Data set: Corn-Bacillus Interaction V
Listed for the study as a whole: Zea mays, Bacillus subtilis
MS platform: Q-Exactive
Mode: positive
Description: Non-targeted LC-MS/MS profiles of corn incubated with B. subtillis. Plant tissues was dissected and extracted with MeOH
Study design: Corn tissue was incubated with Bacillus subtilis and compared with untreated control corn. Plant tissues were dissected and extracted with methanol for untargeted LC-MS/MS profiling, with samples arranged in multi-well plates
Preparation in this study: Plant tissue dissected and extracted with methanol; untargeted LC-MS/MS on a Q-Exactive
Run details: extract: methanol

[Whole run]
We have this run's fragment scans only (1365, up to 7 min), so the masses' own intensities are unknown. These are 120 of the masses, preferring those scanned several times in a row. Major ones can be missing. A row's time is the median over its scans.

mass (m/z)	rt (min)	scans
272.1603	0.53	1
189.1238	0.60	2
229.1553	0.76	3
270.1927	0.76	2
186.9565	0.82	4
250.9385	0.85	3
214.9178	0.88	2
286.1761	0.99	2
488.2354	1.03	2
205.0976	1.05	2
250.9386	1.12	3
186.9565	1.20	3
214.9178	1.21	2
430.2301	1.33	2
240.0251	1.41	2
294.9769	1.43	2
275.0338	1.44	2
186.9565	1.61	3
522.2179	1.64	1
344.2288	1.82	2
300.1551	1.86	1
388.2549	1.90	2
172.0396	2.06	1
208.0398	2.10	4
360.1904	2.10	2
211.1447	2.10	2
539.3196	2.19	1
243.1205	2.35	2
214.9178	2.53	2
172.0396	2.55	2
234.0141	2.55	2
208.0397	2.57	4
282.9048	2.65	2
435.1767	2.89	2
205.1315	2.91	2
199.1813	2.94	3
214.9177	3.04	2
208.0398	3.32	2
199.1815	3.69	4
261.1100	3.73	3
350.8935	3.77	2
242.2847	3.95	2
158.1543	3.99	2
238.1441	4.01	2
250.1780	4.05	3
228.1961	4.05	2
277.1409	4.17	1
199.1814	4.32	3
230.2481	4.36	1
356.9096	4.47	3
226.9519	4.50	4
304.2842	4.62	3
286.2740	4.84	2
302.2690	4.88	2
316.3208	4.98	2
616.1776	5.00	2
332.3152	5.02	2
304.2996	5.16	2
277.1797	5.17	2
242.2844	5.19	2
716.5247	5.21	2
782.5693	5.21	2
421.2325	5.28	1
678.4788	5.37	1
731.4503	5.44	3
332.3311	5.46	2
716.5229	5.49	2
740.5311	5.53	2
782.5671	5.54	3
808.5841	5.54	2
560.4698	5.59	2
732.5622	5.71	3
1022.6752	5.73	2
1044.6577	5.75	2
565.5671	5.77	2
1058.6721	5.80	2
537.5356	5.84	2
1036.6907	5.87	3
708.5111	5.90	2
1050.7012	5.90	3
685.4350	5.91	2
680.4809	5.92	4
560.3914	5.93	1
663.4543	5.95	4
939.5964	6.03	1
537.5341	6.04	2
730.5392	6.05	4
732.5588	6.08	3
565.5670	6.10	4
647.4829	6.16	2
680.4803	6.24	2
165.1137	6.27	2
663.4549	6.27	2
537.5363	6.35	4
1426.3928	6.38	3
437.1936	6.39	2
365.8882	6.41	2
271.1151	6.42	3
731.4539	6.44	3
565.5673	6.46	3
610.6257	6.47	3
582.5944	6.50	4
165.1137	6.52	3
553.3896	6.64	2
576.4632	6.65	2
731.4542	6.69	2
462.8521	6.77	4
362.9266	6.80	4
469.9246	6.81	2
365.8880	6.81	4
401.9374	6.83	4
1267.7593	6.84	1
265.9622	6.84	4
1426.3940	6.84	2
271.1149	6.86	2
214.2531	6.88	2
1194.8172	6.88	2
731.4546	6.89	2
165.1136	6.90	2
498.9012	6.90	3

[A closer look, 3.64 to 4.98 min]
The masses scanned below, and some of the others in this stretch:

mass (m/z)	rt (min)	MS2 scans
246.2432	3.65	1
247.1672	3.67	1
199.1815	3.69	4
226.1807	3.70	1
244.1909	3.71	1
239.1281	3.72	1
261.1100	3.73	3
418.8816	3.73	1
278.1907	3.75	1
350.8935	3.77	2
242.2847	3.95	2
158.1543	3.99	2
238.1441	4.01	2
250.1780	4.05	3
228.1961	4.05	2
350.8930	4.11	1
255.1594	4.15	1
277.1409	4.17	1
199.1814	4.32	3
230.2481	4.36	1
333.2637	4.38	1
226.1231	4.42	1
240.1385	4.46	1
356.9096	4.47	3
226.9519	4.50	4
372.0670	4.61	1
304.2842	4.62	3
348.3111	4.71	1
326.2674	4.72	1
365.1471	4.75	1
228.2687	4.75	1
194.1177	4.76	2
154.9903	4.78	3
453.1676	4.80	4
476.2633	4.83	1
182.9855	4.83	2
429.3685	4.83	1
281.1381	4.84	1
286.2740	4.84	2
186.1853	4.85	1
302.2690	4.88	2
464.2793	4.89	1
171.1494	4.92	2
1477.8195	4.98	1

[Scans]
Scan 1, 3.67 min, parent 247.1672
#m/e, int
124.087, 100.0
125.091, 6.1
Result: The ion is C12H19N6+. (p = 0.97).
Fragment ions:
124.087: C6H10N3+

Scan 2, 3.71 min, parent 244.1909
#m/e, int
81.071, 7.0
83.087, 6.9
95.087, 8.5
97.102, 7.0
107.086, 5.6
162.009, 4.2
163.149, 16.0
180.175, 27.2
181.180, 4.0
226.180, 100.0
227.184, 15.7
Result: [M+H]+ of N-Undecanoylglycine (C13H25NO3); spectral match. CCCCCCCCCCC(=O)NCC(=O)O Branching and double-bond position are not determined by this spectrum. Belongs to Carboxylic acids and derivatives.
Fragment ions:
226.180: C13H24NO2+ (H2O lost)
180.175: C12H22N+ (CH2O2 + H2O lost)
163.149: C12H19+
107.086: C8H11+
95.087: C7H11+
83.087: C6H11+
81.071: C6H9+

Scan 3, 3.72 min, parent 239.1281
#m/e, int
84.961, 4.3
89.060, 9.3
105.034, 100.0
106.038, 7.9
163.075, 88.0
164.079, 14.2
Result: Likely formula C13H18O4 ([M+H]+, ion C13H19O4+). (p = 0.95). Class: Benzene and substituted derivatives.
Fragment ions:
163.075: C10H11O2+ (C3H8O2 lost)
105.034: C7H5O+
89.060: C4H9O2+

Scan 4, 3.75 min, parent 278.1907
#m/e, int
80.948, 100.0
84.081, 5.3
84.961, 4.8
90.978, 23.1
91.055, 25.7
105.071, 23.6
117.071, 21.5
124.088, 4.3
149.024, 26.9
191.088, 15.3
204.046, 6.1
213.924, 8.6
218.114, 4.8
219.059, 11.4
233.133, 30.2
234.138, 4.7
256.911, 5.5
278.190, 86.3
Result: The ion is C20H24N+. A better scan would help confirm this.

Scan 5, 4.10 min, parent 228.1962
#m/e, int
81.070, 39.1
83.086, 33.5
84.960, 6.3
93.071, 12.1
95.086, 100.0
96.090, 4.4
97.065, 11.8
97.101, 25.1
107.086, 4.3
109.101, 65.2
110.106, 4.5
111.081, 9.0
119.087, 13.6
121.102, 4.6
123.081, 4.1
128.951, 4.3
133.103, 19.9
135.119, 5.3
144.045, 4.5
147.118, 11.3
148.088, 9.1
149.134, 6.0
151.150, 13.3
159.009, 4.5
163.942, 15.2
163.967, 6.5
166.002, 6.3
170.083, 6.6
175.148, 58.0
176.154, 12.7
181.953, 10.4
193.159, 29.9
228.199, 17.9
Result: The ion is C13H26NO2+. (p = 1.00). Class: Fatty Acyls.
Fragment ions:
193.159: C13H21O+ (H2O + NH3 lost)
175.148: C13H19+ (2 H2O + NH3 lost)
123.081: C8H11O+
121.102: C9H13+
111.081: C7H11O+
109.101: C8H13+
107.086: C8H11+
97.101: C7H13+
97.065: C6H9O+
95.086: C7H11+
93.071: C7H9+
83.086: C6H11+
81.070: C6H9+

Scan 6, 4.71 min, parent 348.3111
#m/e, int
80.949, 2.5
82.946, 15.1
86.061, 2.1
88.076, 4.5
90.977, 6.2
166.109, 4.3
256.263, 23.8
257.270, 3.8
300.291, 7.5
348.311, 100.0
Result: The ion is C19H42NO4+. (p = 0.98).
Fragment ions:
348.311: C19H42NO4+ (precursor)
300.291: C18H38NO2+ (CH4O2 lost)
256.263: C16H34NO+ (C3H8O3 lost)
88.076: C4H10NO+
86.061: C4H8NO+

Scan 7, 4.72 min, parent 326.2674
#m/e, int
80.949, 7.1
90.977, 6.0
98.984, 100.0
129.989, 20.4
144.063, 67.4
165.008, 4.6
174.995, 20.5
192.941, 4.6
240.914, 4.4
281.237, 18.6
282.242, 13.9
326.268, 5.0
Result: The ion is C17H37NNaO3+. This ion alone may not settle the call.

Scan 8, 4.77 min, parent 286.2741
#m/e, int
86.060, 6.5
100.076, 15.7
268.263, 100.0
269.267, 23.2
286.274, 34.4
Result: Likely formula C17H35NO2 ([M+H]+, ion C17H36NO2+). (p = 0.91).
Fragment ions:
286.274: C17H36NO2+ (precursor)
268.263: C17H34NO+ (H2O lost)
100.076: C5H10NO+
86.060: C4H8NO+

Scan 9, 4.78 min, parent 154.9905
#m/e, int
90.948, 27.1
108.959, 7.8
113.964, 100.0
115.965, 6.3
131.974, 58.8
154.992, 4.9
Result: Likely inorganic or metal-containing ion. (p = 0.80)

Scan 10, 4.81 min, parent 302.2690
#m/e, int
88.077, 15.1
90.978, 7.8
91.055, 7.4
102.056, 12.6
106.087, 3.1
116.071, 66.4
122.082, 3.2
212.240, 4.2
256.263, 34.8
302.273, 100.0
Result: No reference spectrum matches. Tentative formulas, best first: C17H36NO3+ 0.65. The first would be C17H35NO3 as [M+H]+. If C17H36NO3+: fragment formulas: 256.263 C16H34NO+, 116.071 C5H10NO2+, 106.087 C4H12NO2+, 102.056 C4H8NO2+, 91.055 C7H7+, 88.077 C4H10NO+. Mass differences fit CH2O2 to 256.263.

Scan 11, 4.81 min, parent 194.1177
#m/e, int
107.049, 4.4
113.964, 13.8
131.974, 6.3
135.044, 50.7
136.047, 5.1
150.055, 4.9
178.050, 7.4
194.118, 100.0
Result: Tentative composition C11H16NO2+. (p = 0.79).
Fragment ions:
194.118: C11H16NO2+ (precursor)
150.055: C8H8NO2+ (C3H8 lost)
135.044: C8H7O2+ (C3H9N lost)
107.049: C7H7O+ (C4H9NO lost)

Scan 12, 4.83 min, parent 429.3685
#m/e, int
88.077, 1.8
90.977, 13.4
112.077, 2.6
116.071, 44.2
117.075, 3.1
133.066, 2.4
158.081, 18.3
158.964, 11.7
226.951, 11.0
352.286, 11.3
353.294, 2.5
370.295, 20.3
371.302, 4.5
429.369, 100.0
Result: Tentative composition C24H49N2O4+. (p = 0.69). Class: Carboxylic acids and derivatives.
Fragment ions:
429.369: C24H49N2O4+ (precursor)
370.295: C21H40NO4+ (C3H9N lost)
352.286: C21H38NO3+
158.081: C7H12NO3+
116.071: C5H10NO2+
112.077: C6H10NO+
88.077: C4H10NO+

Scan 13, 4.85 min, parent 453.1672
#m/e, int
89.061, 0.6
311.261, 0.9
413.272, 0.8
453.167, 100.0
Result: Tentative composition C24H30KO6+. A better scan would help confirm this.

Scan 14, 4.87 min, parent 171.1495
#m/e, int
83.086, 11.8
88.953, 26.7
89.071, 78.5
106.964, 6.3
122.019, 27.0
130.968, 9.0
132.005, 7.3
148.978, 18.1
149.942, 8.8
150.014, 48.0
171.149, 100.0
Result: Tentative composition C9H19N2O+. A better scan would help confirm this.

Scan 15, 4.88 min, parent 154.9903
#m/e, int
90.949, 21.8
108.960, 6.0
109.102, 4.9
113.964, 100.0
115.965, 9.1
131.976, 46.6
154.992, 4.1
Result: Likely inorganic or metal-containing ion. (p = 0.80)

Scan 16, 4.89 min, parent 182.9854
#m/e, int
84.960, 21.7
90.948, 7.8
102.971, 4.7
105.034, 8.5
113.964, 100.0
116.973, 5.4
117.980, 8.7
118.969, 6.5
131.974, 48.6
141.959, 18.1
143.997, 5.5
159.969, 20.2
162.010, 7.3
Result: Likely inorganic or metal-containing ion. (p = 0.80)

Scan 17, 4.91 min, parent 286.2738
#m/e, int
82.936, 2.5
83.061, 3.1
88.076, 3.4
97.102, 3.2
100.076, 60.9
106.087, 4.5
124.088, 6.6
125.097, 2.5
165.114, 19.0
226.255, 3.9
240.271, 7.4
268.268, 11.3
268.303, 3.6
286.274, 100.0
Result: Tentative composition C17H36NO2+. (p = 0.81).
Fragment ions:
286.274: C17H36NO2+ (precursor)
125.097: C8H13O+
106.087: C4H12NO2+
100.076: C5H10NO+
97.102: C7H13+
88.076: C4H10NO+

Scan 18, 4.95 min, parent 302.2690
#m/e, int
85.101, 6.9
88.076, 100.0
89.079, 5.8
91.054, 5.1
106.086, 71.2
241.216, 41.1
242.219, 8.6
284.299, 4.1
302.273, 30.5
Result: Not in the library, but it fragments like Lauryl diethanolamide (CCCCCCCCCCCC(=O)N(CCO)CCO) offset by +14.0157 = +CH2. Ion C17H36NO3+, neutral C17H35NO3. Probably one more CH2 (methylated form or homolog); the site is not known. The scaffold is a hypothesis.
Fragment ions:
241.216: C15H29O2+ (C2H7NO lost)
106.086: C4H12NO2+
88.076: C4H10NO+
85.101: C6H13+

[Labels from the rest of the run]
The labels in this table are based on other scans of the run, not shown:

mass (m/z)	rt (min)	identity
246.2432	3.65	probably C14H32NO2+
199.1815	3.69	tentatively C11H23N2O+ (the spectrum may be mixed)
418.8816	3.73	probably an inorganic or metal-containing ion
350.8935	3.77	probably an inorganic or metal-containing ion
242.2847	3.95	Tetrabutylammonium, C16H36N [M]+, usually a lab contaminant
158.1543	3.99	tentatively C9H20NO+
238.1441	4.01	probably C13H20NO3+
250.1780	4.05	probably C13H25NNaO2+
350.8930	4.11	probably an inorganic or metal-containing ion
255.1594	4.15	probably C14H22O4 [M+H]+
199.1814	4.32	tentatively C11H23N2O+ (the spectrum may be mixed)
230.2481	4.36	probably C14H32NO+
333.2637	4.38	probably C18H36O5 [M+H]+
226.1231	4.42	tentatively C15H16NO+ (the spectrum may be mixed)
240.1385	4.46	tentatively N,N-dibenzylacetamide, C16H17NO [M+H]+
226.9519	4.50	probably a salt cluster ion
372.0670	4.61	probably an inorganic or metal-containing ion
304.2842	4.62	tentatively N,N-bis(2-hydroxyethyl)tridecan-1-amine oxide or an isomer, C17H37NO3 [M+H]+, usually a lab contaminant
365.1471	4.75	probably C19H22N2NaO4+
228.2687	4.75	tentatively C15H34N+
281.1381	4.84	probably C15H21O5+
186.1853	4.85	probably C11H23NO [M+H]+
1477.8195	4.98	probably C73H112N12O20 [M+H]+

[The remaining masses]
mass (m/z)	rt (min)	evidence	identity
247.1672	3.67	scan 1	C12H19N6+
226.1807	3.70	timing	probably [M+H-H2O]+ of the molecule that gives 244.1909 (putatively N-Undecanoylglycine or an isomer)
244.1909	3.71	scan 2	putatively N-Undecanoylglycine or an isomer, C13H25NO3 [M+H]+
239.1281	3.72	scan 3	probably C13H18O4 [M+H]+
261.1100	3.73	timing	probably [M+Na]+ of the molecule that gives 239.1281 (C13H18O4)
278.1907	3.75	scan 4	probably C20H24N+
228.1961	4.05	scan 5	C13H26NO2+
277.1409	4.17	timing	probably [M+Na]+ of the molecule that gives 255.1594 (C14H22O4)
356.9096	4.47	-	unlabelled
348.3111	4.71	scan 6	C19H42NO4+
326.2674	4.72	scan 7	probably C17H37NNaO3+
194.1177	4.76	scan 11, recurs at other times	tentatively C11H16NO2+ (perhaps background, or a peak's tail)
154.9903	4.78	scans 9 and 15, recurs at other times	probably an inorganic or metal-containing ion (perhaps background, or a peak's tail)
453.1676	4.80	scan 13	tentatively C24H30KO6+
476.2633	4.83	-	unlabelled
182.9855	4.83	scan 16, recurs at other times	probably an inorganic or metal-containing ion (perhaps background, or a peak's tail)
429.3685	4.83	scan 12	tentatively C24H49N2O4+
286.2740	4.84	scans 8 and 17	probably C17H35NO2 [M+H]+
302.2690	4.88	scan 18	C17H36NO3+
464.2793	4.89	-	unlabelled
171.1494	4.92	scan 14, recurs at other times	tentatively C9H19N2O+ (perhaps background, or a peak's tail)

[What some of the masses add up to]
- At 3.71 min, 2 masses probably come from one molecule, putatively N-Undecanoylglycine or an isomer (C13H25NO3): 244.1909 [M+H]+ and 226.1807 [M+H-H2O]+.
- At 3.72 min, 2 masses probably come from one molecule, C13H18O4: 239.1281 [M+H]+ and 261.1100 [M+Na]+.
- At 4.15 min, 2 masses probably come from one molecule, C14H22O4: 255.1594 [M+H]+ and 277.1409 [M+Na]+.